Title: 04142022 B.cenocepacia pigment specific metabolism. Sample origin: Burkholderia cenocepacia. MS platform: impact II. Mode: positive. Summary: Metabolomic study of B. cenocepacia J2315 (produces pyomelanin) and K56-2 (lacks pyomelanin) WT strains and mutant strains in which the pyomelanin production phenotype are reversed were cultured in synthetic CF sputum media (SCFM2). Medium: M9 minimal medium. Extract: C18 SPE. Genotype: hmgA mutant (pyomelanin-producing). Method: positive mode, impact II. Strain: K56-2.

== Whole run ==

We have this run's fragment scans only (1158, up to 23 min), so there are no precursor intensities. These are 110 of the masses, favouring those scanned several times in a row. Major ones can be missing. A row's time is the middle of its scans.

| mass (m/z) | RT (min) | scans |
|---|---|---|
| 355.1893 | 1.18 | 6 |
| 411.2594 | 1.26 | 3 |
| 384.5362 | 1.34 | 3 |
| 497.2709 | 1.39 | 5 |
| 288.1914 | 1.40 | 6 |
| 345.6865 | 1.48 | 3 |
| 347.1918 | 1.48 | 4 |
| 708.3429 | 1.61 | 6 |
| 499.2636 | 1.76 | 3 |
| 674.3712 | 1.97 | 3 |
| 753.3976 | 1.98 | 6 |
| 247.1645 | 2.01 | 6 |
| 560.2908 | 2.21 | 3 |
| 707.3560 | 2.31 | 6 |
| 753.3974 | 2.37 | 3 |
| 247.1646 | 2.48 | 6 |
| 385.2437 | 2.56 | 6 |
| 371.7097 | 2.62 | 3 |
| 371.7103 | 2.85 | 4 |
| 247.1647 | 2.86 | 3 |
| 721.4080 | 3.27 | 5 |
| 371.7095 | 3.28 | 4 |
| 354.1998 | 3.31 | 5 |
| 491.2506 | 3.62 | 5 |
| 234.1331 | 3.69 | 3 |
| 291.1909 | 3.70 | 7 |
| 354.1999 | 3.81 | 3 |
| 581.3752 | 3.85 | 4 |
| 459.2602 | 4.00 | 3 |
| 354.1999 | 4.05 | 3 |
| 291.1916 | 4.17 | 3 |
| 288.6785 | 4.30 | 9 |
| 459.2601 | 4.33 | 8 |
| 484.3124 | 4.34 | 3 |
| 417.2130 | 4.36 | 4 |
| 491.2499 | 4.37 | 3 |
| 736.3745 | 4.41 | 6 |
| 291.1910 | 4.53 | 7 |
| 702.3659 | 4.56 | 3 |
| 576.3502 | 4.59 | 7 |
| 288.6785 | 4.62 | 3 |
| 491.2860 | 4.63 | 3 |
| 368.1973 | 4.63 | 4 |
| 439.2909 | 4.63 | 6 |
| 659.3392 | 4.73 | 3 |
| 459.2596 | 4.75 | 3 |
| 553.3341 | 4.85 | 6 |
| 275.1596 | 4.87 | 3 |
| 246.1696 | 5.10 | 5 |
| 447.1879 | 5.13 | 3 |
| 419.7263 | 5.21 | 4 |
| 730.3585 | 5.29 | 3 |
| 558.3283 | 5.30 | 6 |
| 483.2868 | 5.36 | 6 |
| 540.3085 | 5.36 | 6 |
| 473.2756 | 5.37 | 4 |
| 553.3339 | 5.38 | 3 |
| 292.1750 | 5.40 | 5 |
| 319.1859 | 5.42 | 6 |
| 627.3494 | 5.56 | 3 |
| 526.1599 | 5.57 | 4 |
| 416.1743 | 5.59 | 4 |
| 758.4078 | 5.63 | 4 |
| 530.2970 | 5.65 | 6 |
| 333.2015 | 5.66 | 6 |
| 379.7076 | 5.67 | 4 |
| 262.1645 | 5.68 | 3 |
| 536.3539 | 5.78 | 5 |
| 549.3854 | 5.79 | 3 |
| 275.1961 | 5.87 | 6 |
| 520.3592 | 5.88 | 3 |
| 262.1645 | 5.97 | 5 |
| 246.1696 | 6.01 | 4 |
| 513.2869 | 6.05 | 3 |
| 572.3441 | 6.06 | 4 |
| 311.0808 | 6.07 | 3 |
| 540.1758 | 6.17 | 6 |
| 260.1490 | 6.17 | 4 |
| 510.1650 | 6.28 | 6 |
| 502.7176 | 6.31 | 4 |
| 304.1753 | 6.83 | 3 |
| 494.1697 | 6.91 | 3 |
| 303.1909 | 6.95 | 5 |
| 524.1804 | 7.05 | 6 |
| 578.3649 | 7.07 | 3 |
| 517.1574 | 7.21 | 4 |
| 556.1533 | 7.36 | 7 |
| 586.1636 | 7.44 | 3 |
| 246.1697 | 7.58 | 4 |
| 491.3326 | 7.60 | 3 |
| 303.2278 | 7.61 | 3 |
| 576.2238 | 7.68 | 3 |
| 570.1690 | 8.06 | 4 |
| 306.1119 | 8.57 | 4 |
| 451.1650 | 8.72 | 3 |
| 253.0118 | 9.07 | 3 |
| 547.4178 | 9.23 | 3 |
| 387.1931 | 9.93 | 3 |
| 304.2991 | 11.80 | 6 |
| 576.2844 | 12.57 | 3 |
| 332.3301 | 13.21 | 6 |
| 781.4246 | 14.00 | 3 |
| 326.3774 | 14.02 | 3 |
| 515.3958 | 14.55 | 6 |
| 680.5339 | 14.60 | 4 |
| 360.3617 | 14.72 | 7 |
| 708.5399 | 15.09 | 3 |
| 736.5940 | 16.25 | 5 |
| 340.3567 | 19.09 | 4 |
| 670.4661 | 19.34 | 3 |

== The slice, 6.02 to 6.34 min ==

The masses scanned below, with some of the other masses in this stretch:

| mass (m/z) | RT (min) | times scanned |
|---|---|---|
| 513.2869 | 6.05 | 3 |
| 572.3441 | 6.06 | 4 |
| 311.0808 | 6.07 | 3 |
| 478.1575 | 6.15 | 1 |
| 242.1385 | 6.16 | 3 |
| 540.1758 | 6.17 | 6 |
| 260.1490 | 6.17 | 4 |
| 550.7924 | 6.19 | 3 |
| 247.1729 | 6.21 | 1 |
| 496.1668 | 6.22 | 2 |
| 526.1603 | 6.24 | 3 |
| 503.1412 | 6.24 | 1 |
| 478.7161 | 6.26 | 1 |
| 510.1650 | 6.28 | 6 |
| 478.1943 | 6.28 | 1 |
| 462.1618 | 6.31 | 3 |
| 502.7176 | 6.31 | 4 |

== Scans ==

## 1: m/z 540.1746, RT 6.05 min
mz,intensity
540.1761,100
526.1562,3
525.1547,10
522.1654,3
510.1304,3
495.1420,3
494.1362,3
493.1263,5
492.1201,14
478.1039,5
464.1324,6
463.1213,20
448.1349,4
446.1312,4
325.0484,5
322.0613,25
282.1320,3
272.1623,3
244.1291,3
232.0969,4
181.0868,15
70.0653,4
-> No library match. Candidate ion formulas, none certain: C21H36NO11P2+, score 0.48; C26H32NNaO8P+, score 0.12. Precursor loses H2O to 522.1654. Fragments with one fitting formula: 70.0653 C4H8N+.

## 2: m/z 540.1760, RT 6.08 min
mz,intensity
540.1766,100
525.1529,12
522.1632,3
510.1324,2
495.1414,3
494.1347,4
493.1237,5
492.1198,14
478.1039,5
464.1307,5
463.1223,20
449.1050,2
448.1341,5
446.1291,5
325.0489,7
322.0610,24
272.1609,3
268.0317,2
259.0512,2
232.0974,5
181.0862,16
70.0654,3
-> Formula only (level 4): C23H22FN9O6, [M+H]+.
Fragment ions:
70.0654 C4H8N+
446.1291 C20H16N9O4+
448.1341 C21H18N7O5+
463.1223 C21H17N7O6+•
464.1307 C21H18N7O6+
478.1039 C20H13FN9O5+
492.1198 C21H15FN9O5+
494.1347 C21H17FN9O5+
522.1632 C23H21FN9O5+
525.1529 C22H20FN9O6+•
540.1766 C23H23FN9O6+ precursor

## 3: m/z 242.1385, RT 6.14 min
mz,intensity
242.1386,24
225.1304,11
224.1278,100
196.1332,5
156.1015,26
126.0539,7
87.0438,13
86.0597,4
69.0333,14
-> The ion is C12H20NO4+.
Fragment ions:
69.0333 C4H5O+
86.0597 C4H8NO+
87.0438 C4H7O2+
126.0539 C6H8NO2+
156.1015 C8H14NO2+
196.1332 C11H18NO2+
224.1278 C12H18NO3+
242.1386 C12H20NO4+ precursor

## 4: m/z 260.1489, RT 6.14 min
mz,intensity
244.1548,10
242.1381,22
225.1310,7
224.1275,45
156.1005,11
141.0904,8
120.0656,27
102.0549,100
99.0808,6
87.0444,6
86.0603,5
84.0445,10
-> C12H22NO5+; most likely C12H21NO5 as [M+H]+. No structure assigned.
Fragment ions:
84.0445 C4H6NO+
86.0603 C4H8NO+
87.0444 C4H7O2+
99.0808 C6H11O+
102.0549 C4H8NO2+
120.0656 C4H10NO3+
141.0904 C8H13O2+
224.1275 C12H18NO3+
242.1381 C12H20NO4+

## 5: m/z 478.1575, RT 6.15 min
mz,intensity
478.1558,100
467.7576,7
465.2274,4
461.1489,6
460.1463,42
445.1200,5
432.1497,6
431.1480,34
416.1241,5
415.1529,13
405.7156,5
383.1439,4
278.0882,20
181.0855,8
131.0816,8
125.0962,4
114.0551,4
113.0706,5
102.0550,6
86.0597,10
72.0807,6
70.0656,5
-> Tentative composition C23H23F3N3O5+.
Fragment ions:
70.0656 C4H8N+
72.0807 C4H10N+
86.0597 C4H8NO+
102.0550 C4H8NO2+
113.0706 C5H9N2O+
114.0551 C5H8NO2+
125.0962 C8H13O+
131.0816 C5H11N2O2+
181.0855 C10H13O3+
278.0882 C14H11F3N3+
415.1529 C21H22FN3O5+•
460.1463 C23H21F3N3O4+
478.1558 C23H23F3N3O5+ precursor

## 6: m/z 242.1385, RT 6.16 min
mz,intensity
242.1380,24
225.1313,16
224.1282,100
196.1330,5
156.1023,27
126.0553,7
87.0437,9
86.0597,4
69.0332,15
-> Appears at about the same time as scan 4, and the two masses fit one molecule, C12H21NO5, as [M+H]+ there and [M+H-H2O]+ here. The ion is then C12H20NO4+.
Fragment ions:
69.0332 C4H5O+
86.0597 C4H8NO+
87.0437 C4H7O2+
126.0553 C6H8NO2+
156.1023 C8H14NO2+
196.1330 C11H18NO2+
224.1282 C12H18NO3+
242.1380 C12H20NO4+ precursor

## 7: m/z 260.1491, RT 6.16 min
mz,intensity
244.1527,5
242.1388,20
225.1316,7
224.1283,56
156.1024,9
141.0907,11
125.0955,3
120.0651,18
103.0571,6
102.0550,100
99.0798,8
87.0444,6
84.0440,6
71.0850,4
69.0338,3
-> C12H22NO5+; most likely C12H21NO5 as [M+H]+. No structure assigned.
Fragment ions:
71.0850 C5H11+
84.0440 C4H6NO+
87.0444 C4H7O2+
99.0798 C6H11O+
102.0550 C4H8NO2+
120.0651 C4H10NO3+
141.0907 C8H13O2+
156.1024 C8H14NO2+
224.1283 C12H18NO3+
242.1388 C12H20NO4+

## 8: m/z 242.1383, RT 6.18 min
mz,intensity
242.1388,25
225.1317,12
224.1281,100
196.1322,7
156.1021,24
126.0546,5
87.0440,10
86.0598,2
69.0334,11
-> Elutes with scan 4, and together they fit one molecule, C12H21NO5, as [M+H]+ there and [M+H-H2O]+ here. That would make the ion C12H20NO4+.
Fragment ions:
69.0334 C4H5O+
87.0440 C4H7O2+
126.0546 C6H8NO2+
156.1021 C8H14NO2+
196.1322 C11H18NO2+
224.1281 C12H18NO3+
242.1388 C12H20NO4+ precursor

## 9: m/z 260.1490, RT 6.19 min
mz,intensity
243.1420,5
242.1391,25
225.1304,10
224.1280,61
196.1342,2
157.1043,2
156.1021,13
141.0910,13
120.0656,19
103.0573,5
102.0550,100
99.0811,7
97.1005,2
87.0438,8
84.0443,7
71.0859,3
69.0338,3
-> C12H22NO5+; most likely C12H21NO5 as [M+H]+. No structure assigned.
Fragment ions:
84.0443 C4H6NO+
87.0438 C4H7O2+
99.0811 C6H11O+
102.0550 C4H8NO2+
120.0656 C4H10NO3+
141.0910 C8H13O2+
156.1021 C8H14NO2+
224.1280 C12H18NO3+
242.1391 C12H20NO4+

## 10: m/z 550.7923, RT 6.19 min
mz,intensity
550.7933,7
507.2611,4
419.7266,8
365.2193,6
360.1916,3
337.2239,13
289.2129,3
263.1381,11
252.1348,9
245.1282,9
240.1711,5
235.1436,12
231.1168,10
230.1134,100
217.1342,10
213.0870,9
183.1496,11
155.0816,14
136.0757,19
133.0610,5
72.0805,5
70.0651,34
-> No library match. Formula: undetermined. Fragments with one fitting formula: 72.0805 C4H10N+, 70.0651 C4H8N+.

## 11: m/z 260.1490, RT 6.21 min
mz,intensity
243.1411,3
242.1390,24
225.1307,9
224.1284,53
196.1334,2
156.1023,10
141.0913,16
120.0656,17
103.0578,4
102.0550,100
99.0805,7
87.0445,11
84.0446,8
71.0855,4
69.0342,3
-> C12H22NO5+; most likely C12H21NO5 as [M+H]+. No structure assigned.
Fragment ions:
84.0446 C4H6NO+
87.0445 C4H7O2+
99.0805 C6H11O+
102.0550 C4H8NO2+
120.0656 C4H10NO3+
141.0913 C8H13O2+
156.1023 C8H14NO2+
224.1284 C12H18NO3+
242.1390 C12H20NO4+

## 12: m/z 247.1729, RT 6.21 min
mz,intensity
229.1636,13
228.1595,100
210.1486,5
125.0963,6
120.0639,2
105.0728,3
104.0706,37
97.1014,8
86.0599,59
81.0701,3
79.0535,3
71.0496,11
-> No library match. Formula: undetermined. Fragments with one fitting formula: 97.1014 C7H13+, 71.0496 C4H7O+.

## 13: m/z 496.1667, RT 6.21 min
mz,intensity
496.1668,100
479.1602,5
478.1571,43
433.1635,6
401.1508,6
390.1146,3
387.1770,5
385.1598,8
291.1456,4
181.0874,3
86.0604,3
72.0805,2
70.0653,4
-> Formula only (level 4): ion C19H21F3N9O4+; adduct uncertain.
Fragment ions:
70.0653 C4H8N+
72.0805 C4H10N+
86.0604 C4H8NO+
387.1770 C16H21N9O3+•
433.1635 C17H20FN9O4+•
478.1571 C19H19F3N9O3+
496.1668 C19H21F3N9O4+ precursor

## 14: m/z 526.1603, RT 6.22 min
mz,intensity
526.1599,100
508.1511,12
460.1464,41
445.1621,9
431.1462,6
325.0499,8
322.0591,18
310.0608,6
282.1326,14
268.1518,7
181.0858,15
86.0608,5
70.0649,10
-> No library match. Candidate ion formulas, none certain: C25H30NNaO8P+, score 0.46; C26H30ClNNaO7+, score 0.09. Precursor loses H2O to 508.1511. Fragments with one fitting formula: 86.0608 C4H8NO+, 70.0649 C4H8N+.

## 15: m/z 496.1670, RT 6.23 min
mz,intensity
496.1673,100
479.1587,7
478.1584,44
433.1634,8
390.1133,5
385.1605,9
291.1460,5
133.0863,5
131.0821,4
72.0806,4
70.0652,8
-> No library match. Candidate ion formulas, none certain: C26H24F2N3O5+, score 0.09. Precursor loses H2O to 478.1584. Fragments with one fitting formula: 133.0863 C6H13O3+, 72.0806 C4H10N+, 70.0652 C4H8N+.

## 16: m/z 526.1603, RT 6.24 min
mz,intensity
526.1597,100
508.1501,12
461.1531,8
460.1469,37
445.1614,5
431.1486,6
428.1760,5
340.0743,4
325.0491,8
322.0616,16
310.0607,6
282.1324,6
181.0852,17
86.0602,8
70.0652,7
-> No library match. Candidate ion formulas, none certain: C24H29N3NaO7S+, score 0.29. Precursor loses H2O to 508.1501. Fragments with one fitting formula: 86.0602 C4H8NO+, 70.0652 C4H8N+.

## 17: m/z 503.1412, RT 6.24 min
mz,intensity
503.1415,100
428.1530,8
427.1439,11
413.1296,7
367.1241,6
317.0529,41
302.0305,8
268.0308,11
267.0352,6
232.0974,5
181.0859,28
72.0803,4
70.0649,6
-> Tentative composition C23H27N4O5S2+. A better scan would help confirm this.
Fragment ions:
70.0649 C4H8N+
72.0803 C4H10N+
181.0859 C10H13O3+
232.0974 C13H14NO3+
268.0308 C8H14NO5S2+
302.0305 C15H12NO2S2+
317.0529 C14H13N4OS2+
503.1415 C23H27N4O5S2+ precursor

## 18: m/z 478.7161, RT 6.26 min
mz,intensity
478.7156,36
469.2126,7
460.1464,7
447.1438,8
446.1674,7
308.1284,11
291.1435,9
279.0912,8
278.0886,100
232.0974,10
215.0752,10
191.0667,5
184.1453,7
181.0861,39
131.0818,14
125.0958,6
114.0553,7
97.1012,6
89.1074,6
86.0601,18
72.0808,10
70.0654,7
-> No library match. Formula: undetermined. Fragments with one fitting formula: 114.0553 C5H8NO2+, 97.1012 C7H13+, 89.1074 C4H13N2+, 86.0601 C4H8NO+, 72.0808 C4H10N+, 70.0654 C4H8N+.

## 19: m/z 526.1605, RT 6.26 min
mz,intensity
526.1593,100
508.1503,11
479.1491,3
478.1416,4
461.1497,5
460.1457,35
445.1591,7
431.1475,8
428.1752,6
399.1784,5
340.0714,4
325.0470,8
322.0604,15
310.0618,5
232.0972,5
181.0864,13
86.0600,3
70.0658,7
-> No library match. Candidate ion formulas, none certain: C24H29N3NaO7S+, score 0.35. Precursor loses H2O to 508.1503. Fragments with one fitting formula: 86.0600 C4H8NO+, 70.0658 C4H8N+.

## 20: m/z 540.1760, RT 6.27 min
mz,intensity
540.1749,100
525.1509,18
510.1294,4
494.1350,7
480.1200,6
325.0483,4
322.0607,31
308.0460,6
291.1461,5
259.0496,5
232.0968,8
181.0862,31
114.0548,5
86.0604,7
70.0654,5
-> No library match. Formula: undetermined. Precursor loses C2H6O to 494.1350. Fragments with one fitting formula: 114.0548 C5H8NO2+, 86.0604 C4H8NO+, 70.0654 C4H8N+.

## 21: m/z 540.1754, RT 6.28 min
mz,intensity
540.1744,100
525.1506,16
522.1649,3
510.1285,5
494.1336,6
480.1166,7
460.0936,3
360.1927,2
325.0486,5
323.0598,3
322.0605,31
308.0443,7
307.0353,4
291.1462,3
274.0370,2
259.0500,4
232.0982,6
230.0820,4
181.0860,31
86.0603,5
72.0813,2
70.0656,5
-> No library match. Candidate ion formulas, none certain: C30H26N3O7+, score 0.35. Precursor loses C2H6O to 494.1336. Fragments with one fitting formula: 86.0603 C4H8NO+, 72.0813 C4H10N+, 70.0656 C4H8N+.

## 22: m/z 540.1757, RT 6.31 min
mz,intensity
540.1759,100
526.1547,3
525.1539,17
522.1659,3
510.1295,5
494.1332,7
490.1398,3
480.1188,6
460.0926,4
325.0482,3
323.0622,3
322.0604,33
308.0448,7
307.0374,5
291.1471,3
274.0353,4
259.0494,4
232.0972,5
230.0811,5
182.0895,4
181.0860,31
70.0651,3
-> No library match. Candidate ion formulas, none certain: C30H26N3O7+, score 0.20. Precursor loses H2O to 522.1659, C2H6O to 494.1332. Fragments with one fitting formula: 70.0651 C4H8N+.

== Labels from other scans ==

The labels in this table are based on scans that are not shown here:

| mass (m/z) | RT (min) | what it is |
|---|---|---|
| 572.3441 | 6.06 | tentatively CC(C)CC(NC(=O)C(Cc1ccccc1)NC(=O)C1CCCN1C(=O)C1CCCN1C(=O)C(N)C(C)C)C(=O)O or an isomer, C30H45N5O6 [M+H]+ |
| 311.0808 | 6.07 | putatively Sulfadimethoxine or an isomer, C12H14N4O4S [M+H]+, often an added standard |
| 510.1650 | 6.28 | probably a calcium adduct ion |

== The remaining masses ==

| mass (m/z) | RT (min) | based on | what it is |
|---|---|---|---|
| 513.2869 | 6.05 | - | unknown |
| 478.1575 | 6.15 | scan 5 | tentatively C23H23F3N3O5+ |
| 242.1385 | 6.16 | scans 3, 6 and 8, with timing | probably [M+H-H2O]+ of the molecule that gives 260.1490 (C12H21NO5) |
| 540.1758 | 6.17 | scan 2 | probably C23H22FN9O6 [M+H]+ |
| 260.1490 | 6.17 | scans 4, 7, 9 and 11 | probably C12H21NO5 [M+H]+ |
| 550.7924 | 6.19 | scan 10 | unknown |
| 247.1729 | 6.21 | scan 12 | unknown |
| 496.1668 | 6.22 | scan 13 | C19H21F3N9O4+ |
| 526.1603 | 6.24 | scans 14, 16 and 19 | unknown |
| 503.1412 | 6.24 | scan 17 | tentatively C23H27N4O5S2+ |
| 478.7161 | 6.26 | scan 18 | unknown |
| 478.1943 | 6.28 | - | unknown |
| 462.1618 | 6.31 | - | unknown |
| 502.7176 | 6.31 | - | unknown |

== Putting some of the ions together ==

- At 6.17 min, 2 masses probably come from one molecule, C12H21NO5: 260.1490 [M+H]+ and 242.1385 [M+H-H2O]+.